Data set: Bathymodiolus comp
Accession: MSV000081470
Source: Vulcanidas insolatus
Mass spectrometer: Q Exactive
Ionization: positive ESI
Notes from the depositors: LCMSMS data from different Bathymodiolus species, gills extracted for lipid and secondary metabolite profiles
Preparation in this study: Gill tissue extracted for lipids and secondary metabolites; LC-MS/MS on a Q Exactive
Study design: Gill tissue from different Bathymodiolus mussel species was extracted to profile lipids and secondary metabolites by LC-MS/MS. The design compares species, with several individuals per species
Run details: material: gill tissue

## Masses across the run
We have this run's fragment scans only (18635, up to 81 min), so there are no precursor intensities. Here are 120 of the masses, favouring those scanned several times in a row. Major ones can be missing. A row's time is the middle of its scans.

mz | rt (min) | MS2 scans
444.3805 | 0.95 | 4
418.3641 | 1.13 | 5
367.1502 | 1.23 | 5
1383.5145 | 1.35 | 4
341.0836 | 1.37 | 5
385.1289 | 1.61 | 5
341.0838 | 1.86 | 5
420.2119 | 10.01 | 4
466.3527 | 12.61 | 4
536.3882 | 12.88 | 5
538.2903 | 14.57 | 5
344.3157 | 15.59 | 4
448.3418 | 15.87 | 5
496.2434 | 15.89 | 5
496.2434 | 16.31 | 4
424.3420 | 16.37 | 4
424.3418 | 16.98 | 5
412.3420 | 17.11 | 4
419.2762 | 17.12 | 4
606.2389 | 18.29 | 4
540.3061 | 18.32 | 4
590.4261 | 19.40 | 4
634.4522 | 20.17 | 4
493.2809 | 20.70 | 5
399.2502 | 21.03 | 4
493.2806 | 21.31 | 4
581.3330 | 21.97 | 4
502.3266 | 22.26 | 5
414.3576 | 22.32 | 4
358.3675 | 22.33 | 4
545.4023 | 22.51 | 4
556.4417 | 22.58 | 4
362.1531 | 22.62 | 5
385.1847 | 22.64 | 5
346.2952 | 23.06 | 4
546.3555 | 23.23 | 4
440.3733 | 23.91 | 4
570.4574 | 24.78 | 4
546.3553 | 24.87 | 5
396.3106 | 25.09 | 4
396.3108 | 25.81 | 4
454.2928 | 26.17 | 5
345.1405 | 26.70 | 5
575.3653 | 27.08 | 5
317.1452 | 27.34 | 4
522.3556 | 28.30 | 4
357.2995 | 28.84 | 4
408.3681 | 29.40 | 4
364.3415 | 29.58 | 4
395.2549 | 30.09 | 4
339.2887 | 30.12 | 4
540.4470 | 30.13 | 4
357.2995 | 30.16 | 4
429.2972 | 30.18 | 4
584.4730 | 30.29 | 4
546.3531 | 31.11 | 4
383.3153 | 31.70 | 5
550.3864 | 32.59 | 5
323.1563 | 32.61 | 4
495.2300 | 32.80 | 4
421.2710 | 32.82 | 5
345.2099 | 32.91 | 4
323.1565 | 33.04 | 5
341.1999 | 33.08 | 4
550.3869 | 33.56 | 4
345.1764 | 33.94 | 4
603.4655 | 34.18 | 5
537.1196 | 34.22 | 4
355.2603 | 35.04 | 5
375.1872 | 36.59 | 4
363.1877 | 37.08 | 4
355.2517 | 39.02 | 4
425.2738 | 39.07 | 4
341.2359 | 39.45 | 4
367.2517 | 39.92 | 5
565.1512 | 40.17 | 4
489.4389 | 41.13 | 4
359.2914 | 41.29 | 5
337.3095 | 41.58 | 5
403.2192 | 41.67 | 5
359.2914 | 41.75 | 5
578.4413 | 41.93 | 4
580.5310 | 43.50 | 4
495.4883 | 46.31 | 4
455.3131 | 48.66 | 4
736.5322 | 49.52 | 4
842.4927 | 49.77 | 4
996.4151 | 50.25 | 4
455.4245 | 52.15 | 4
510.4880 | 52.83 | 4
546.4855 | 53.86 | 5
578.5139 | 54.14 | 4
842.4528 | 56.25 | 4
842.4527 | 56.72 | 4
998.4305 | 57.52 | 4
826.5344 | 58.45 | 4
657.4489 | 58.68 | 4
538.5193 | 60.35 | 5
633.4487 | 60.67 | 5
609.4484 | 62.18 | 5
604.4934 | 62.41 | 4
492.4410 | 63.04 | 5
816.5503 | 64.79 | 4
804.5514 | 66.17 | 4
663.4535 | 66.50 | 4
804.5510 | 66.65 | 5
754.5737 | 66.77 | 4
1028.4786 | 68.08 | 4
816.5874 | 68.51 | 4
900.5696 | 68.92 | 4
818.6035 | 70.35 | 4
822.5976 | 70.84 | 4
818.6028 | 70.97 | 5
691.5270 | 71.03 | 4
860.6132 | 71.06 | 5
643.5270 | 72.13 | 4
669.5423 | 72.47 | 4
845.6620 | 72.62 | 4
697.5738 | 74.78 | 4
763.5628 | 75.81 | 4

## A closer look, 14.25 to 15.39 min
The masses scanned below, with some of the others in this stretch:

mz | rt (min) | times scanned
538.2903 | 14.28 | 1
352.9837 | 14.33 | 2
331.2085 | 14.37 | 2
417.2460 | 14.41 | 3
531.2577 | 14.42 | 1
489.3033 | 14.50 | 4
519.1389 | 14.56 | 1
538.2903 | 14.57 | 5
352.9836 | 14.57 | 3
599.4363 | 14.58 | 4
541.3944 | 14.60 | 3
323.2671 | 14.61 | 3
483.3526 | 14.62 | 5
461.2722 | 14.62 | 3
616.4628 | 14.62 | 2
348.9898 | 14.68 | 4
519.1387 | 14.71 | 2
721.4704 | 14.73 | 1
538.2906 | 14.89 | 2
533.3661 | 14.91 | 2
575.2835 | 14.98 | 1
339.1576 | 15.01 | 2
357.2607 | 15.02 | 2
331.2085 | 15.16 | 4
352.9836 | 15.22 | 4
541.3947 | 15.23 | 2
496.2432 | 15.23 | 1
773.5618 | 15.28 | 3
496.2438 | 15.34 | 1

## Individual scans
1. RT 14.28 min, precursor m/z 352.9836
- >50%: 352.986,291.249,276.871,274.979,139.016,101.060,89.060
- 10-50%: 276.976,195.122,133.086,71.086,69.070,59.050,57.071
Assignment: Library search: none. No formula scored well. Small ions: 133.086 C6H13O3+, 101.060 C5H9O2+, 89.060 C4H9O2+, 71.086 C5H11+, 69.070 C5H9+, 59.050 C3H7O+, 57.071 C4H9+. Commonly read as 133.086 (polyethylene glycol unit), 89.060 (polyethylene glycol unit), though other structures fit.

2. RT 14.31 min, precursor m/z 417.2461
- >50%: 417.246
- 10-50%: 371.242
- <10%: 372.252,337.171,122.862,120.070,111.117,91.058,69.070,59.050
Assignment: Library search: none. Formula candidates: C25H37O3S+, score 0.69. Assuming C25H37O3S+: fragment formulas: 371.242 C24H35OS+, 111.117 C8H15+, 91.058 C4H11S+, 69.070 C5H9+, 59.050 C3H7O+. Mass differences fit CH2O2 to 371.242.

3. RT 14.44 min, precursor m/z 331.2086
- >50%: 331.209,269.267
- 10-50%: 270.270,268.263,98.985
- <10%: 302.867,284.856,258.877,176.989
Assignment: Ion formula C15H32NaO6+; adduct and structure open. This ion alone may not settle the call. Much of the strong signal is not assigned to this ion.

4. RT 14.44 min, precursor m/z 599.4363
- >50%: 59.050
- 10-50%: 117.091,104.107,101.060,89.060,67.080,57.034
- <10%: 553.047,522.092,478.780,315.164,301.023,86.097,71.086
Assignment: Tentatively CC(O)COC(C)COC(C)COC(C)COC(C)COCC(C)OCC(C)OCC(C)OCC(C)OCC(C)O or a related isomer (C30H62O11, [M+H]+). Class: Organooxygen compounds.
Assigned peaks: 117.091: C6H13O2+; 101.060: C5H9O2+; 89.060: C4H9O2+; 59.050: C3H7O+; 57.034: C3H5O+

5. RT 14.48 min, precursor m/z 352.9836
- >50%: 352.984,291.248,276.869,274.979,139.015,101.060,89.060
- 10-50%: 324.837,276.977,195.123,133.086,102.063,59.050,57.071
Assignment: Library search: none. No formula scored well. Small ions: 133.086 C6H13O3+, 101.060 C5H9O2+, 89.060 C4H9O2+, 59.050 C3H7O+. Commonly read as 133.086 (polyethylene glycol unit), 89.060 (polyethylene glycol unit), though other structures fit.

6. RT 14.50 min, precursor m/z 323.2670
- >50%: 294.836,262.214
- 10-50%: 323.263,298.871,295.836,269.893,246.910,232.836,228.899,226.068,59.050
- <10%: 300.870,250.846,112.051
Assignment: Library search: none. No formula scored well. Small ions: 112.051 C4H6N3O+.

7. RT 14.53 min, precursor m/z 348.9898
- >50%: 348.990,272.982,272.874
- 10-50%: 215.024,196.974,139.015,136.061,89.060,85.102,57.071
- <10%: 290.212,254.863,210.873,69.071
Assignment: Ion formula C9H18Cl3NaO4P+; adduct and structure open.

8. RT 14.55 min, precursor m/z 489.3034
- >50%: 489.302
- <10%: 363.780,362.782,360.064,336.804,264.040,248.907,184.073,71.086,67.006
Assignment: Tentative composition C23H46NaO9+. This ion alone may not settle the call.

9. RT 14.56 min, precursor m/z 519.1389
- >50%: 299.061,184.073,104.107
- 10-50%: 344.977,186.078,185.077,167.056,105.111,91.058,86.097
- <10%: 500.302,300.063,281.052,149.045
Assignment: Likely metal adduct ion.

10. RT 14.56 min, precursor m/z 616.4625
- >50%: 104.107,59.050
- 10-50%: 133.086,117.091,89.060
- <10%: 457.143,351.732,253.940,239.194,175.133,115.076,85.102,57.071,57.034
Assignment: Ion formula C30H66NO11+; adduct and structure open. Class: Organooxygen compounds.
Assigned peaks: 175.133: C9H19O3+; 133.086: C6H13O3+; 117.091: C6H13O2+; 115.076: C6H11O2+; 89.060: C4H9O2+; 85.102: C6H13+; 59.050: C3H7O+; 57.071: C4H9+; 57.034: C3H5O+

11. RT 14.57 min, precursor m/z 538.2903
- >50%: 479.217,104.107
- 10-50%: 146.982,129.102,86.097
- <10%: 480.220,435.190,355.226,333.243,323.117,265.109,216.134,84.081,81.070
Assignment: Tentatively the lipid LPC 18:4 (C26H46NO7P, [M+Na]+).
Assigned peaks: 479.217: C23H37NaO7P+ loss of C3H9N; 146.982: C2H5NaO4P+; 104.107: C5H14NO+; 86.097: C5H12N+; 84.081: C5H10N+

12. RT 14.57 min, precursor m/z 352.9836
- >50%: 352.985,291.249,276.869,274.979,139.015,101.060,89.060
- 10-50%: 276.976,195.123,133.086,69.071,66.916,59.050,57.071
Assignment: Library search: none. No formula scored well. Small ions: 133.086 C6H13O3+, 101.060 C5H9O2+, 89.060 C4H9O2+, 69.071 C5H9+, 59.050 C3H7O+, 57.071 C4H9+. Commonly read as 133.086 (polyethylene glycol unit), 89.060 (polyethylene glycol unit), though other structures fit.

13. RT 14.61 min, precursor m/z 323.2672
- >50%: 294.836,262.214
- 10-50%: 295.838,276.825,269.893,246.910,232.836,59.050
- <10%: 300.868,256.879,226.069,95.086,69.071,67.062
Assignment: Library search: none. No formula scored well. Small ions: 95.086 C7H11+, 69.071 C5H9+.

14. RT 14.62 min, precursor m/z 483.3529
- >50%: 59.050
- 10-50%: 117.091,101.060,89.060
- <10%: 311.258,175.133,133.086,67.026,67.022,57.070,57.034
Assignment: Likely PPG (8), CC(O)COC(C)COC(C)COC(C)COC(C)COC(C)COC(C)COC(C)CO or a close isomer (C24H50O9, [M+H]+). Class: Organooxygen compounds.
Candidates for C24H50O9 [M+H]+, with the chance of each: 22% PPG (8), CC(O)COC(C)COC(C)COC(C)COC(C)COC(C)COC(C)COC(C)CO; 12% CC(O)COC(C)COC(C)COC(C)COCC(C)OCC(C)OCC(C)OCC(C)O; 66% none of these
Assigned peaks: 133.086: C6H13O3+; 117.091: C6H13O2+; 101.060: C5H9O2+; 89.060: C4H9O2+; 59.050: C3H7O+; 57.034: C3H5O+

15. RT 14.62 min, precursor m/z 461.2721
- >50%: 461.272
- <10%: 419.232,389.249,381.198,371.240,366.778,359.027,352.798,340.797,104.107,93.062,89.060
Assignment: Tentative composition C21H42NaO9+. The call may need more than this one scan.

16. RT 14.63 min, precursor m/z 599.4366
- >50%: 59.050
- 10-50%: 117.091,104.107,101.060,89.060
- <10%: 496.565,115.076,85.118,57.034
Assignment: Tentatively CC(O)COC(C)COC(C)COC(C)COC(C)COCC(C)OCC(C)OCC(C)OCC(C)OCC(C)O or a related isomer (C30H62O11, [M+H]+). Class: Organooxygen compounds.
Assigned peaks: 117.091: C6H13O2+; 101.060: C5H9O2+; 89.060: C4H9O2+; 59.050: C3H7O+; 57.034: C3H5O+

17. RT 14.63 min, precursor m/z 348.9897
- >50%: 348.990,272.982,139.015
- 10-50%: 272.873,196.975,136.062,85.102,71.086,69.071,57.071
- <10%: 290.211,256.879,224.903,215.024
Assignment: Likely Tris(1-chloro-2-propyl)phosphate, CC(CCl)OP(=O)(OC(C)CCl)OC(C)CCl or a close isomer (C9H18Cl3O4P, [M+Na]+). Class: Organic phosphoric acids and derivatives.
Candidates for C9H18Cl3O4P [M+Na]+, with the chance of each: 47% Tris(1-chloro-2-propyl)phosphate, CC(CCl)OP(=O)(OC(C)CCl)OC(C)CCl; 9% Tris(3-chloropropyl) phosphate, O=P(OCCCCl)(OCCCCl)OCCCCl; 6% Tris(2-chloropropyl) phosphate, CC(Cl)COP(=O)(OCC(C)Cl)OCC(C)Cl; 5% bis(1-chloropropan-2-yl) 2-chloropropyl phosphate, CC(Cl)COP(=O)(OC(C)CCl)OC(C)CCl; 33% none of these
Assigned peaks: 348.990: C9H18Cl3NaO4P+ precursor; 272.982: C6H13Cl2NaO4P+ loss of C3H5Cl; 85.102: C6H13+; 71.086: C5H11+; 69.071: C5H9+; 57.071: C4H9+

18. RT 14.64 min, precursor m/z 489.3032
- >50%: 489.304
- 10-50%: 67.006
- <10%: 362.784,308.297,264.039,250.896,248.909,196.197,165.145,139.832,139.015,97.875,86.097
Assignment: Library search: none. No formula scored well. Small ions: 139.015 C5H3N2O3+, 86.097 C5H12N+.

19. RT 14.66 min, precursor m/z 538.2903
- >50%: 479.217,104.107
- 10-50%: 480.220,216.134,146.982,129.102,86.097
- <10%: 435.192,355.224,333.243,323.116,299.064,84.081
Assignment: Tentatively the lipid LPC 18:4 (C26H46NO7P, [M+Na]+).
Assigned peaks: 479.217: C23H37NaO7P+ loss of C3H9N; 146.982: C2H5NaO4P+; 104.107: C5H14NO+; 86.097: C5H12N+; 84.081: C5H10N+

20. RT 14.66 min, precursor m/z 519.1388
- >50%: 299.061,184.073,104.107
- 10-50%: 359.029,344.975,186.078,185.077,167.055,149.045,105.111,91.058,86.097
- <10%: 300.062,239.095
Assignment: Likely metal adduct ion.

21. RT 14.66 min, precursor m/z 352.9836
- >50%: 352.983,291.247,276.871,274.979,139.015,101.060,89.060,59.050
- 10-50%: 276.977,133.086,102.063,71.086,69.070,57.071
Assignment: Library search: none. No formula scored well. Small ions: 101.060 C5H9O2+, 89.060 C4H9O2+, 71.086 C5H11+, 69.070 C5H9+, 57.071 C4H9+. Commonly read as 89.060 (polyethylene glycol unit), though other structures fit.

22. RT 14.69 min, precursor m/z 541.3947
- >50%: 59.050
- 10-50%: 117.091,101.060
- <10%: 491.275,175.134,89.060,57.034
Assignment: Likely PPG (9), CC(O)COC(C)COC(C)COC(C)COC(C)COC(C)COC(C)COC(C)COC(C)CO (C27H56O10, [M+H]+). Class: Organooxygen compounds.
Candidates for C27H56O10 [M+H]+, with the chance of each: 71% PPG (9), CC(O)COC(C)COC(C)COC(C)COC(C)COC(C)COC(C)COC(C)COC(C)CO; 29% none of these
Assigned peaks: 117.091: C6H13O2+; 101.060: C5H9O2+; 59.050: C3H7O+; 57.034: C3H5O+

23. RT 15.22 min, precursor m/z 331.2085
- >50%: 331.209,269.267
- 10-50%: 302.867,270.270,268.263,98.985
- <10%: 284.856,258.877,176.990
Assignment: Ion formula C15H32NaO6+; adduct and structure open. This ion alone may not settle the call. Much of the strong signal is not assigned to this ion.

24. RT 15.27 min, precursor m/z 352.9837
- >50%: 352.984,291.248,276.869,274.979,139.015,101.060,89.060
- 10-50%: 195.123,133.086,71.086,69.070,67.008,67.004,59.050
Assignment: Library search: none. No formula scored well. Small ions: 133.086 C6H13O3+, 101.060 C5H9O2+, 89.060 C4H9O2+, 71.086 C5H11+, 69.070 C5H9+, 59.050 C3H7O+. Commonly read as 133.086 (polyethylene glycol unit), 89.060 (polyethylene glycol unit), though other structures fit.

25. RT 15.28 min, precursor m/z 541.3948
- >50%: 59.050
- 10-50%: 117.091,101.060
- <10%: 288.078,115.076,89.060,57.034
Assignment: Likely PPG (9), CC(O)COC(C)COC(C)COC(C)COC(C)COC(C)COC(C)COC(C)COC(C)CO (C27H56O10, [M+H]+). Class: Organooxygen compounds.
Candidates for C27H56O10 [M+H]+, with the chance of each: 71% PPG (9), CC(O)COC(C)COC(C)COC(C)COC(C)COC(C)COC(C)COC(C)COC(C)CO; 29% none of these
Assigned peaks: 117.091: C6H13O2+; 101.060: C5H9O2+; 59.050: C3H7O+; 57.034: C3H5O+

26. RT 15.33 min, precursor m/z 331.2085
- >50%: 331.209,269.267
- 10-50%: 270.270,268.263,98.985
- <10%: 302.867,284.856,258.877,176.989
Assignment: Tentative composition C15H32NaO6+. This ion alone may not settle the call. Much of the strong signal is not assigned to this ion.

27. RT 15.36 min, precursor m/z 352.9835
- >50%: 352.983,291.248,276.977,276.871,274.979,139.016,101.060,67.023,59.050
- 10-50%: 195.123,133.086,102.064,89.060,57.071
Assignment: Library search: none. No formula scored well. Small ions: 133.086 C6H13O3+, 101.060 C5H9O2+, 89.060 C4H9O2+, 57.071 C4H9+. Commonly read as 133.086 (polyethylene glycol unit), 89.060 (polyethylene glycol unit), though other structures fit.

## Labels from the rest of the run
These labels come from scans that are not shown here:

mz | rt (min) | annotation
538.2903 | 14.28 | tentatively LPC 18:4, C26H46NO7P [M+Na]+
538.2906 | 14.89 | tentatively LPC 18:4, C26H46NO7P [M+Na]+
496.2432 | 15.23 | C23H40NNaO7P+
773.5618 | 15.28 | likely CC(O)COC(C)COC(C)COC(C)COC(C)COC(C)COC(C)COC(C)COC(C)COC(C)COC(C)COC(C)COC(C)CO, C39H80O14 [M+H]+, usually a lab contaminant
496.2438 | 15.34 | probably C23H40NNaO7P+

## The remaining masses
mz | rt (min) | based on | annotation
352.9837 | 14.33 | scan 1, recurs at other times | unassigned (perhaps background, or a peak's tail)
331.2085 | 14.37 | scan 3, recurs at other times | probably C15H32NaO6+ (the spectrum may be mixed) (perhaps background, or a peak's tail)
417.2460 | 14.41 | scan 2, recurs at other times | unassigned (perhaps background, or a peak's tail)
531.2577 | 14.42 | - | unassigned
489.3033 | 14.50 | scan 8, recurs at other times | tentatively C23H46NaO9+ (perhaps background, or a peak's tail)
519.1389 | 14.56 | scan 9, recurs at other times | probably a metal adduct ion (perhaps background, or a peak's tail)
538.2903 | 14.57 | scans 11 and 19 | tentatively LPC 18:4, C26H46NO7P [M+Na]+
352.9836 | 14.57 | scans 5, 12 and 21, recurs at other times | unassigned (perhaps background, or a peak's tail)
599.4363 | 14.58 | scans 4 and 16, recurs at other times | tentatively CC(O)COC(C)COC(C)COC(C)COC(C)COCC(C)OCC(C)OCC(C)OCC(C)OCC(C)O or an isomer, C30H62O11 [M+H]+, usually a lab contaminant (perhaps background, or a peak's tail)
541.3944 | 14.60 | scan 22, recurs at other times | likely PPG (9), C27H56O10 [M+H]+, usually a lab contaminant (perhaps background, or a peak's tail)
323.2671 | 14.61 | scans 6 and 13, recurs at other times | unassigned (perhaps background, or a peak's tail)
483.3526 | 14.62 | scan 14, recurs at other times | likely PPG (8) or an isomer, C24H50O9 [M+H]+, usually a lab contaminant (perhaps background, or a peak's tail)
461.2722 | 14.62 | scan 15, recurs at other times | tentatively C21H42NaO9+ (perhaps background, or a peak's tail)
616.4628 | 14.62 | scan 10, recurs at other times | C30H66NO11+ (perhaps background, or a peak's tail)
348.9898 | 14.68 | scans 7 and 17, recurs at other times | likely Tris(1-chloro-2-propyl)phosphate or an isomer, C9H18Cl3O4P [M+Na]+, usually a lab contaminant (perhaps background, or a peak's tail)
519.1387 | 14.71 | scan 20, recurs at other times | probably a metal adduct ion (perhaps background, or a peak's tail)
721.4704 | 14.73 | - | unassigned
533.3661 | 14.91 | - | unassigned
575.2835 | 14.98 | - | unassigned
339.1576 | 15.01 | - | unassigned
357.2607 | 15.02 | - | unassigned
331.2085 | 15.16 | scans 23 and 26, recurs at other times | probably C15H32NaO6+ (the spectrum may be mixed) (perhaps background, or a peak's tail)
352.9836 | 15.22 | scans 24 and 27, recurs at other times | unassigned (perhaps background, or a peak's tail)
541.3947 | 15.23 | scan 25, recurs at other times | likely PPG (9), C27H56O10 [M+H]+, usually a lab contaminant (perhaps background, or a peak's tail)